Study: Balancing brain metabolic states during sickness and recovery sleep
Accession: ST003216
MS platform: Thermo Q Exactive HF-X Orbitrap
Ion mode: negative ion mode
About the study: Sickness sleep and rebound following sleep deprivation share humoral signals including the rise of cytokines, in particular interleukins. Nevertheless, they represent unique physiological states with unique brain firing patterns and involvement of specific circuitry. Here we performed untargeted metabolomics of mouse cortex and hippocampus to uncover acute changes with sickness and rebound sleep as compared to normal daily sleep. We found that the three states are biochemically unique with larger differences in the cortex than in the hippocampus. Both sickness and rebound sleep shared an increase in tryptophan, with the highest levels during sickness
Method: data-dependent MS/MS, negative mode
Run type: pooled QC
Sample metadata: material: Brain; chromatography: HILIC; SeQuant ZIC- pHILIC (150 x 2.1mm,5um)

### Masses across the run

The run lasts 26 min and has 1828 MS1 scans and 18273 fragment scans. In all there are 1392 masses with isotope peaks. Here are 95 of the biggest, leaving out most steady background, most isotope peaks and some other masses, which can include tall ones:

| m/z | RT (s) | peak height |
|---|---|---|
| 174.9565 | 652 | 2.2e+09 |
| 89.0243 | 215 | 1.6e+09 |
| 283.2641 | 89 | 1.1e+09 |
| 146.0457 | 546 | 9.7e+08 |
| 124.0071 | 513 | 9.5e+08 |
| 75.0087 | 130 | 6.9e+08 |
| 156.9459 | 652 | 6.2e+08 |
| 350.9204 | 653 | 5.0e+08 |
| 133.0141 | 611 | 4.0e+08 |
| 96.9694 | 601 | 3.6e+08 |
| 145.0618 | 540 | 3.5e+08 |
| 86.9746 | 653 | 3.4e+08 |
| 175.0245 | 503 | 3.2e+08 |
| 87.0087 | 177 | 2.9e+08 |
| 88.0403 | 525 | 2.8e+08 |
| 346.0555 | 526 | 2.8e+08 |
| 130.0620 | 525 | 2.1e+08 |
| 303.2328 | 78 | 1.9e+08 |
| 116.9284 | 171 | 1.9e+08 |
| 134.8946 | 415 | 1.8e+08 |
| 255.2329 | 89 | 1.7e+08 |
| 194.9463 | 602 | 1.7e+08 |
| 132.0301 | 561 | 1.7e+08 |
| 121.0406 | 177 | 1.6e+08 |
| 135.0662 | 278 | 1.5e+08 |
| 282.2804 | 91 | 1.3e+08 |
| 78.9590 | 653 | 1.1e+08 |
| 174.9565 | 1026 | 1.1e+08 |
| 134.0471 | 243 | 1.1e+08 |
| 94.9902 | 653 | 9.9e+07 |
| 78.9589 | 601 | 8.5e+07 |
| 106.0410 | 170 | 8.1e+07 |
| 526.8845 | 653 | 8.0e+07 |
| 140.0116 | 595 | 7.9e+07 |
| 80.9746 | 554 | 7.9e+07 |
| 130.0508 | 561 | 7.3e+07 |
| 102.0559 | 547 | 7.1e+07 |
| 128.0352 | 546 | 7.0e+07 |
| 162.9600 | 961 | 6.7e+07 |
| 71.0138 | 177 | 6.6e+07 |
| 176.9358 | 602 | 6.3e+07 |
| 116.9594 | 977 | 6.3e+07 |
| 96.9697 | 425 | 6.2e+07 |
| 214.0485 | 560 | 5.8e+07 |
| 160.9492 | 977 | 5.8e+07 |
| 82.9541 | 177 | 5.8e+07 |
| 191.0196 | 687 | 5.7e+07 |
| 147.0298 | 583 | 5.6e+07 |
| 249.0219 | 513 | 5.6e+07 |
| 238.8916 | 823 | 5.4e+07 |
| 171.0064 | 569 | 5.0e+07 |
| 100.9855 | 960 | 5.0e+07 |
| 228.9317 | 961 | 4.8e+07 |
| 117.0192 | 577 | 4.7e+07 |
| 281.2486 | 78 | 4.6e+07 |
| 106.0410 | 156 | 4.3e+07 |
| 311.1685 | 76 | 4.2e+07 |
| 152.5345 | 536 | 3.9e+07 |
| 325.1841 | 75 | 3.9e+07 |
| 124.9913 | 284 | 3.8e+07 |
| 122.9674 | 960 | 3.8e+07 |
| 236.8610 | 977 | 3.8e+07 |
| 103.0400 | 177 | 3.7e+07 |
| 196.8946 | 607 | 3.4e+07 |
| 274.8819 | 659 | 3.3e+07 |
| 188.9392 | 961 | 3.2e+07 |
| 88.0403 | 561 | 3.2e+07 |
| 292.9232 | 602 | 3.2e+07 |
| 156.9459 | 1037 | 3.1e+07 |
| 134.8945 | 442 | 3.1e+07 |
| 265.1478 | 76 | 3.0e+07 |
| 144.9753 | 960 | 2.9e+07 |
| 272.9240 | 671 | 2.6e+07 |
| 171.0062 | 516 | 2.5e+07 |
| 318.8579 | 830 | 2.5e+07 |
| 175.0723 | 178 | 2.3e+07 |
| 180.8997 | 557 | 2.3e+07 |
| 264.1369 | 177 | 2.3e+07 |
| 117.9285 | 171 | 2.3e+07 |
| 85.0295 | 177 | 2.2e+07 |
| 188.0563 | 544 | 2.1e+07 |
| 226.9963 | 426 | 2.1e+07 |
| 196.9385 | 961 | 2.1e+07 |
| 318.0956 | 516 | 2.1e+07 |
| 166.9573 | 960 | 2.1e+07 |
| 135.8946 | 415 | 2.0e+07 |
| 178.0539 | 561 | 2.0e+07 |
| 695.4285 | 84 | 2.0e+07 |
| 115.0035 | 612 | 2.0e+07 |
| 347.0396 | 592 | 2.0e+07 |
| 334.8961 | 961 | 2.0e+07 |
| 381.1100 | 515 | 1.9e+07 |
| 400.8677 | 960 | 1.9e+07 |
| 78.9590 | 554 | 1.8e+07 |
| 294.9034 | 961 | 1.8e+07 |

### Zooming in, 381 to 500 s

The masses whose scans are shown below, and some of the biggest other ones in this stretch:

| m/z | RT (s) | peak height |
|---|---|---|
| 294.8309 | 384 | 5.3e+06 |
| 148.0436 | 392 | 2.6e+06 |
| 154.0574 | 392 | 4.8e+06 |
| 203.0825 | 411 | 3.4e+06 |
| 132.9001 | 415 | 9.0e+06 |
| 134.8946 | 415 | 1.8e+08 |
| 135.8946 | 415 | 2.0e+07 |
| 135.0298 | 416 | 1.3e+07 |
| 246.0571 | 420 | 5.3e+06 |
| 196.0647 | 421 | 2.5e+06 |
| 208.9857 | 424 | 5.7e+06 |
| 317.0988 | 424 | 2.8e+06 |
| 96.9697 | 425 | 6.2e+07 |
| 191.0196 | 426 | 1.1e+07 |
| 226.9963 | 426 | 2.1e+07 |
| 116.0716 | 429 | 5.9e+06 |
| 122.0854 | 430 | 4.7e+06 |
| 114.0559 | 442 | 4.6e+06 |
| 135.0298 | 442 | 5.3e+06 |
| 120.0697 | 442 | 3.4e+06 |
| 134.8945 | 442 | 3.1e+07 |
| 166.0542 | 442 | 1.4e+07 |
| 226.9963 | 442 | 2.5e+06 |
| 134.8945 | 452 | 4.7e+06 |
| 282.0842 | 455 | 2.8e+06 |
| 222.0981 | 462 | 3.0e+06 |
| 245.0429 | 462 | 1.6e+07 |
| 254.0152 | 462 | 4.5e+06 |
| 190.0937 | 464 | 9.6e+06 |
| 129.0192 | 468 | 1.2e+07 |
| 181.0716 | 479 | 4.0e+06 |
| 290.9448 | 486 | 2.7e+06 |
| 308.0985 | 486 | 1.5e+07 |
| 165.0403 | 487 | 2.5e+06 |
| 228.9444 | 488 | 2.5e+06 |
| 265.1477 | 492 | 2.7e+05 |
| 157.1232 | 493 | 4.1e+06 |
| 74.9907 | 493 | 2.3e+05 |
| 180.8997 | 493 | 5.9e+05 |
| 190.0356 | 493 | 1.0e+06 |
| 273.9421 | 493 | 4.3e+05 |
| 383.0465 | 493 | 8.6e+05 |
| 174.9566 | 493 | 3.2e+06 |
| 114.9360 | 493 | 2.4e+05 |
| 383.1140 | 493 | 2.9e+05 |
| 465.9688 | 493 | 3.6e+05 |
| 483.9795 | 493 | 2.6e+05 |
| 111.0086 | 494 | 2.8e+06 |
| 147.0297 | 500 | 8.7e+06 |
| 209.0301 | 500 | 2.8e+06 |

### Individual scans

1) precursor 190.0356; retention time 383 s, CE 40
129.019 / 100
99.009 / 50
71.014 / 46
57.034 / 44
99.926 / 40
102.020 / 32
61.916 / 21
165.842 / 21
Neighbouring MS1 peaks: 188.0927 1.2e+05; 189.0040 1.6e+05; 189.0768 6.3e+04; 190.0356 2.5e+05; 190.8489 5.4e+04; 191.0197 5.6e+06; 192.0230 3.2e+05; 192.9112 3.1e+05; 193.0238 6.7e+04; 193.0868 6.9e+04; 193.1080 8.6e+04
Ion formula C6H8NO6-; adduct and structure open. Confidence 1.00.
Fragment ions: 129.019 = C5H5O4- (CH3NO2 lost) | 102.020 = C3H4NO3- (C3H4O3 lost) | 99.009 = C4H3O3- (C2H5NO3 lost) | 71.014 = C3H3O2- | 57.034 = C3H5O-

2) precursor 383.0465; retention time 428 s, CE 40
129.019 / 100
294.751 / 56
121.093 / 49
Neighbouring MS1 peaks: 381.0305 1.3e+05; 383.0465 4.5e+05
Tentative composition C12H15O14-.

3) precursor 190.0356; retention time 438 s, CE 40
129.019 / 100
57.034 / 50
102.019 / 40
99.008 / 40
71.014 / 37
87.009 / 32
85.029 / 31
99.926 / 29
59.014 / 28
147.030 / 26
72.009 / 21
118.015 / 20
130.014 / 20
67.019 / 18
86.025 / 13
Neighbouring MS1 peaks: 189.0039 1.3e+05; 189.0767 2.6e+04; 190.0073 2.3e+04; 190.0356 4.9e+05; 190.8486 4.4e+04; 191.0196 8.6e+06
Ion formula C6H8NO6-; adduct and structure open. Confidence 1.00.
Fragment ions: 147.030 = C5H7O5- (HNCO lost) | 130.014 = C4H4NO4- (C2H4O2 lost) | 129.019 = C5H5O4- (CH3NO2 lost) | 118.015 = C3H4NO4- (C3H4O2 lost) | 102.019 = C3H4NO3- (C3H4O3 lost) | 99.008 = C4H3O3- (C2H5NO3 lost) | 87.009 = C3H3O3- | 86.025 = C3H4NO2- | 85.029 = C4H5O2- | 72.009 = C2H2NO2- | 71.014 = C3H3O2- | 67.019 = C4H3O- | 59.014 = C2H3O2- | 57.034 = C3H5O-

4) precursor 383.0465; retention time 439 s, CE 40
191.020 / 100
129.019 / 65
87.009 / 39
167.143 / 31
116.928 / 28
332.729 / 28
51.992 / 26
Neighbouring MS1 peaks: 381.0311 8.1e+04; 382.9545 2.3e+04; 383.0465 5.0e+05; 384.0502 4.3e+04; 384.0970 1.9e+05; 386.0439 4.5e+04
Tentative composition C12H15O14-. Confidence 0.73.
Fragment ions: 191.020 = C6H7O7- | 129.019 = C5H5O4- | 87.009 = C3H3O3-

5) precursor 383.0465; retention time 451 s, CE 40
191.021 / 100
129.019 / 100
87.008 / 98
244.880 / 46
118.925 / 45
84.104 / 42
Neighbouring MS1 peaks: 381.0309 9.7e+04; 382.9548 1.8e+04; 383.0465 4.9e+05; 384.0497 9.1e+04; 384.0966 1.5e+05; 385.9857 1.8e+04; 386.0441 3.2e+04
Tentative composition C12H15O14-.

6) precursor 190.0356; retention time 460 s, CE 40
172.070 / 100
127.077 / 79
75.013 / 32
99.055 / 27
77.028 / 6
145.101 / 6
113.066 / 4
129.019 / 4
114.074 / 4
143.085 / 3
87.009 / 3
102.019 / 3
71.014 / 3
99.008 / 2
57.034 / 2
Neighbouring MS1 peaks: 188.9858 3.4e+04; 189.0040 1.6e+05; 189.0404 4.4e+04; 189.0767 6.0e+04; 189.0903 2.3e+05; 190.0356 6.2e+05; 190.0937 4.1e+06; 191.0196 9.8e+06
Ion formula C6H8NO6-; adduct and structure open. This scan alone may not settle the call. The spectrum may be mixed.

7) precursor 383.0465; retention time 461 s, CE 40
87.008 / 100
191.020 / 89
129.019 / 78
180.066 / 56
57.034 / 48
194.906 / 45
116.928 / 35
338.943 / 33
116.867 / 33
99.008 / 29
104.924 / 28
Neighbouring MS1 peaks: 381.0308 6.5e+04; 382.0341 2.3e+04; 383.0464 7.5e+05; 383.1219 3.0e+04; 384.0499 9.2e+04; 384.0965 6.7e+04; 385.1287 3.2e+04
Tentative composition C12H15O14-. Confidence 0.73.
Fragment ions: 191.020 = C6H7O7- | 129.019 = C5H5O4- | 99.008 = C4H3O3- | 87.008 = C3H3O3- | 57.034 = C3H5O-

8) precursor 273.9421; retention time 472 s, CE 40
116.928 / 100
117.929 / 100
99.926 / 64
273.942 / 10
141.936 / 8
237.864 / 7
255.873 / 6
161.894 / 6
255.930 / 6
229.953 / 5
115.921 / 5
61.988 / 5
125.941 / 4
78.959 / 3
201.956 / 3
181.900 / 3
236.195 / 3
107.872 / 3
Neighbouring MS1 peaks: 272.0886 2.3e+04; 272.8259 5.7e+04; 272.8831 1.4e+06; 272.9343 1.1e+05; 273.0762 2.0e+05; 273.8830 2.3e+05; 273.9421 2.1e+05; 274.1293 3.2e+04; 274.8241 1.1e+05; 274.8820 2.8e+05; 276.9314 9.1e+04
Likely inorganic or metal-containing ion. Confidence 0.80. The spectrum may be mixed.

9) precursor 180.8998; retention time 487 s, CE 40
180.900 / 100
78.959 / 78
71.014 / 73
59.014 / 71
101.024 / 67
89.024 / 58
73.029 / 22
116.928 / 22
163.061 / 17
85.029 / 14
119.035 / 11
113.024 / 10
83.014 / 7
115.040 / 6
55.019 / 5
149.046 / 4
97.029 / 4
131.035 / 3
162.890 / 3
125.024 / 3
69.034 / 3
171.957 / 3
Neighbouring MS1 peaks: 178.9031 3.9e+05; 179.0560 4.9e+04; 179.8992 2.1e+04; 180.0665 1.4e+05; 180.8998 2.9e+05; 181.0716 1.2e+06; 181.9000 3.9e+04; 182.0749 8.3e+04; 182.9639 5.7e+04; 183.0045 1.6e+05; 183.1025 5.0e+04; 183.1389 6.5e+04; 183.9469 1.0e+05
Likely inorganic or metal-containing ion. This scan alone may not settle the call. Confidence 0.78. The spectrum may be mixed.

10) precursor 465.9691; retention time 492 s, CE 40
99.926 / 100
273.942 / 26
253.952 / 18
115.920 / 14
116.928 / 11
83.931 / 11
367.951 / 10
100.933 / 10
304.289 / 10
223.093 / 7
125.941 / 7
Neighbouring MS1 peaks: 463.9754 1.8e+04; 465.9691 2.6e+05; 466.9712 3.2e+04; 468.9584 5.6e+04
Likely inorganic or metal-containing ion. Confidence 0.65.

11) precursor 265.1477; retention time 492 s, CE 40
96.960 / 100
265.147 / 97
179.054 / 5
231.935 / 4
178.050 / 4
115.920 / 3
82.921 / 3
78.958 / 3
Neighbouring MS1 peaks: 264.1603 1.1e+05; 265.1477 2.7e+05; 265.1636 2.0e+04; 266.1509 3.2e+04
[M-H]- of C12H26O4S; a weak lead is Dodecyl sulfate, CCCCCCCCCCCCOS(=O)(=O)O or something close to it. Confidence 0.52. Likely class: Organic sulfuric acids and derivatives.
Fragment ions: 265.147 = precursor | 96.960 = HO4S-

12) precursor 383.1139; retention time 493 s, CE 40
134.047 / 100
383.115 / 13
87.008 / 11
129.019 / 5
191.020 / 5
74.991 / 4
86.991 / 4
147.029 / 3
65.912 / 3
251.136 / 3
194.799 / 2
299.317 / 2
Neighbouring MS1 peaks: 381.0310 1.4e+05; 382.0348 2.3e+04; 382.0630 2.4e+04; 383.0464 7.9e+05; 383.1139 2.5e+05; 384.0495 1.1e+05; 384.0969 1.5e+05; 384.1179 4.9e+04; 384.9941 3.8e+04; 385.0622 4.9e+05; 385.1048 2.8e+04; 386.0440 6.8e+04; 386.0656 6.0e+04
C14H20N6O5S, seen as [M-H]-; assigned to S-adenosylhomocysteine, Nc1ncnc2c1ncn2C1OC(CSCCC(N)C(=O)O)C(O)C1O. Confidence 0.92. Likely class: 5'-deoxyribonucleosides.
Candidates for C14H20N6O5S [M-H]-, with the chance of each: S-adenosylhomocysteine, Nc1ncnc2c1ncn2C1OC(CSCCC(N)C(=O)O)C(O)C1O (0.92) | something else (0.08)
Fragment ions: 383.115 = precursor | 134.047 = C5H4N5- deprotonated adenine | 129.019 = C5H5O4- | 87.008 = C3H3O3- | 74.991 = C2H3OS-

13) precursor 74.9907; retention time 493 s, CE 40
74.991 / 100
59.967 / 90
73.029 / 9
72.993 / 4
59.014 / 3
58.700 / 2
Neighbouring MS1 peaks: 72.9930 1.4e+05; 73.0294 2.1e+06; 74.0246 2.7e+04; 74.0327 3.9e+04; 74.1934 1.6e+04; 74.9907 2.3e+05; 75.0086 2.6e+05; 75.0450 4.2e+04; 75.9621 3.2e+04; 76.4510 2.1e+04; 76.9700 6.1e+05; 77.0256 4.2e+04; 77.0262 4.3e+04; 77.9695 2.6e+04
C2H3OS-; most likely C2H4OS as [M-H]-. No structure assigned. Confidence 0.88. The spectrum may be mixed.
Candidates for C2H4OS [M-H]-, with the chance of each: Thioacetic acid, CC(=O)S (0.43) | something else (0.57)

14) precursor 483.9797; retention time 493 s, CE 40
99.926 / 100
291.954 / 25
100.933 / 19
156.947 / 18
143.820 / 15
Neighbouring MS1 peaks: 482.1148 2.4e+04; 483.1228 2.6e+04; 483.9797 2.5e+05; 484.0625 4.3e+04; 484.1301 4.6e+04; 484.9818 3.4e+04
Likely inorganic or metal-containing ion. Confidence 0.65.

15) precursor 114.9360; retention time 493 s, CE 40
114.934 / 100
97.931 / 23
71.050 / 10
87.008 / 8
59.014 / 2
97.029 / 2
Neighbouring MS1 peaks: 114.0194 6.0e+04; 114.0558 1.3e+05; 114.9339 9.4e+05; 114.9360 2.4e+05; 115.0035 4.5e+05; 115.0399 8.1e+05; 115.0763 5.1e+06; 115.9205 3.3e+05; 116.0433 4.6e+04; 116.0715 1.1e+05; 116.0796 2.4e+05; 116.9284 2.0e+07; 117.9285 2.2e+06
No confident formula. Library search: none. The spectrum may be mixed.

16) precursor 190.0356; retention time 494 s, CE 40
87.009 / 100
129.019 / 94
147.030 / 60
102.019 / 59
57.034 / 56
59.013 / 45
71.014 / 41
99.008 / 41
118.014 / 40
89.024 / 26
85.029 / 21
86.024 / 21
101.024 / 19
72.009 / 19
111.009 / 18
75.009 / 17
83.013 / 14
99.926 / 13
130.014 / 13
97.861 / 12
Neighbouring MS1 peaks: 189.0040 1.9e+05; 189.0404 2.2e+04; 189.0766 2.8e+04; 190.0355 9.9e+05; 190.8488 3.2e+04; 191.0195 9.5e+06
Ion formula C6H8NO6-; adduct and structure open. Confidence 1.00.
Fragment ions: 147.030 = C5H7O5- (HNCO lost) | 130.014 = C4H4NO4- (C2H4O2 lost) | 129.019 = C5H5O4- (CH3NO2 lost) | 118.014 = C3H4NO4- (C3H4O2 lost) | 111.009 = C5H3O3- (CH5NO3 lost) | 102.019 = C3H4NO3- (C3H4O3 lost) | 101.024 = C4H5O3- (C2H3NO3 lost) | 99.008 = C4H3O3- (C2H5NO3 lost) | 89.024 = C3H5O3- | 87.009 = C3H3O3- | 86.024 = C3H4NO2- | 85.029 = C4H5O2- | 83.013 = C4H3O2- | 75.009 = C2H3O3- | 72.009 = C2H2NO2- | 71.014 = C3H3O2- | 59.013 = C2H3O2- | 57.034 = C3H5O-

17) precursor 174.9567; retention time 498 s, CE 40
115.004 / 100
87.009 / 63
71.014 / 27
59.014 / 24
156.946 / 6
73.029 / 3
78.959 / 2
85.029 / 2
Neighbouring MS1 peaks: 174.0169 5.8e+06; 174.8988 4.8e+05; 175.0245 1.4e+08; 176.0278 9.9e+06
Ion formula CH5O6P2-; adduct and structure open. Some main peaks are unassigned, so the spectrum may be mixed. The spectrum may be mixed.

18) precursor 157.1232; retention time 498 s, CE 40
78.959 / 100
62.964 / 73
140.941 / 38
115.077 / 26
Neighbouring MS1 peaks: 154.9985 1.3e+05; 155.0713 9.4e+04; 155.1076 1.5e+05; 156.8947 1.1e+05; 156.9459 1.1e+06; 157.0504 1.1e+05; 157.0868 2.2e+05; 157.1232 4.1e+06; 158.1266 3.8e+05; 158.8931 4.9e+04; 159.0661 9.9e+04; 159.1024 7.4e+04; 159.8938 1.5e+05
C9H17O2-; most likely C9H18O2 as [M-H]-. No structure assigned. Some main peaks are unassigned, so the spectrum may be mixed.

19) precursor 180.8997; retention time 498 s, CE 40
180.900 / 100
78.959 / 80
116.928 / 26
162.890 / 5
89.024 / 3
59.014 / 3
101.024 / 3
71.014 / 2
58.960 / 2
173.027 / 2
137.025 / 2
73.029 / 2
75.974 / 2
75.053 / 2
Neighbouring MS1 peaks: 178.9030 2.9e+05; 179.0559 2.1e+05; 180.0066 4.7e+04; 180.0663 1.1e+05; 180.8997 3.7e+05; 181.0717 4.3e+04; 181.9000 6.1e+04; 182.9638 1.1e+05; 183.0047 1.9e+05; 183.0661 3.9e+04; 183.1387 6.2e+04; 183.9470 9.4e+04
Likely inorganic or metal-containing ion. Confidence 0.80.

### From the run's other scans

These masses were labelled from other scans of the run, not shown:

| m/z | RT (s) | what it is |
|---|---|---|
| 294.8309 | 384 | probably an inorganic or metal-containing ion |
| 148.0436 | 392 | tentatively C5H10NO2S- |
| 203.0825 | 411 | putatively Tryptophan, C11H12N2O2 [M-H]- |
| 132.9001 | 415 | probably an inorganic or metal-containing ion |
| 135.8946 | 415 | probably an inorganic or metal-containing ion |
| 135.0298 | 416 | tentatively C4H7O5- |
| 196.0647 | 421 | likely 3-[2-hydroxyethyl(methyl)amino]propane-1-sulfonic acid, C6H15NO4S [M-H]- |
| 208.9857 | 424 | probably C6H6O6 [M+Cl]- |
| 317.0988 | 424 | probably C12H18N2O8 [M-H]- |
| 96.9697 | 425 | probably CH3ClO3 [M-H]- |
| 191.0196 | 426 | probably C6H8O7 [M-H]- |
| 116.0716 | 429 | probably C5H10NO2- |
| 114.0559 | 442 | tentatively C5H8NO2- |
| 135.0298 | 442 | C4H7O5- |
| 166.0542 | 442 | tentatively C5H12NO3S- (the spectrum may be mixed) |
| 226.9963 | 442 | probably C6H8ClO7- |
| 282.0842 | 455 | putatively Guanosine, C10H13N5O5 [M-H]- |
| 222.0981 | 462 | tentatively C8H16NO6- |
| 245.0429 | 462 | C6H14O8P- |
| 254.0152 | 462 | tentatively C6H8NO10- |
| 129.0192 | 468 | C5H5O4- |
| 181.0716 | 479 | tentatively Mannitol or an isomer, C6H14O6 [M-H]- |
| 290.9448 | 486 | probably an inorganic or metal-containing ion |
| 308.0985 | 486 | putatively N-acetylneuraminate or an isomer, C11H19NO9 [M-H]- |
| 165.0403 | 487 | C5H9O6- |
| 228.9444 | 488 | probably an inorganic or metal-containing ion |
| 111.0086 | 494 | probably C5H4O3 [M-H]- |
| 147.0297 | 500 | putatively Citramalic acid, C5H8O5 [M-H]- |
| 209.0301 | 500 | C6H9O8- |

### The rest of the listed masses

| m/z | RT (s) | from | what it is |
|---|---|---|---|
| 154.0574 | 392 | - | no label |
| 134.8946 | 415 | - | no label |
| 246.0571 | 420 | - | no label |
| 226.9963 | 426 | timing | probably [M+Cl]- of the molecule that gives 191.0196 (C6H8O7) |
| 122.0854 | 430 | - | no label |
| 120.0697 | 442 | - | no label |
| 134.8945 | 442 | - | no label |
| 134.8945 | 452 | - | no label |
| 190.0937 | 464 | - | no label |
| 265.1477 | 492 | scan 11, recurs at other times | tentatively Dodecyl sulfate or an isomer, C12H26O4S [M-H]-, usually a lab contaminant (perhaps background, or a peak's tail) |
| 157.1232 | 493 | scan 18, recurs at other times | probably C9H18O2 [M-H]- (the spectrum may be mixed) (perhaps background, or a peak's tail) |
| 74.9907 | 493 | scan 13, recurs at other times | probably C2H4OS [M-H]- (the spectrum may be mixed) (perhaps background, or a peak's tail) |
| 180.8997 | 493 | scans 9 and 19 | probably an inorganic or metal-containing ion |
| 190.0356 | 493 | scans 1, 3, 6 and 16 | C6H8NO6- |
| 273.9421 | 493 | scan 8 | probably an inorganic or metal-containing ion |
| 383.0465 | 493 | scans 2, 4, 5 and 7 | tentatively C12H15O14- |
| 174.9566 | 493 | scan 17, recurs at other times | probably CH5O6P2- (the spectrum may be mixed) (perhaps background, or a peak's tail) |
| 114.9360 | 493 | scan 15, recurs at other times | no label (perhaps background, or a peak's tail) |
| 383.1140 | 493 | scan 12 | S-adenosylhomocysteine, C14H20N6O5S [M-H]- |
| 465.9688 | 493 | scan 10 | probably an inorganic or metal-containing ion |
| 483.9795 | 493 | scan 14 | probably an inorganic or metal-containing ion |

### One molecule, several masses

- At 426 s, 2 masses probably come from one molecule, C6H8O7: 191.0196 [M-H]- and 226.9963 [M+Cl]-.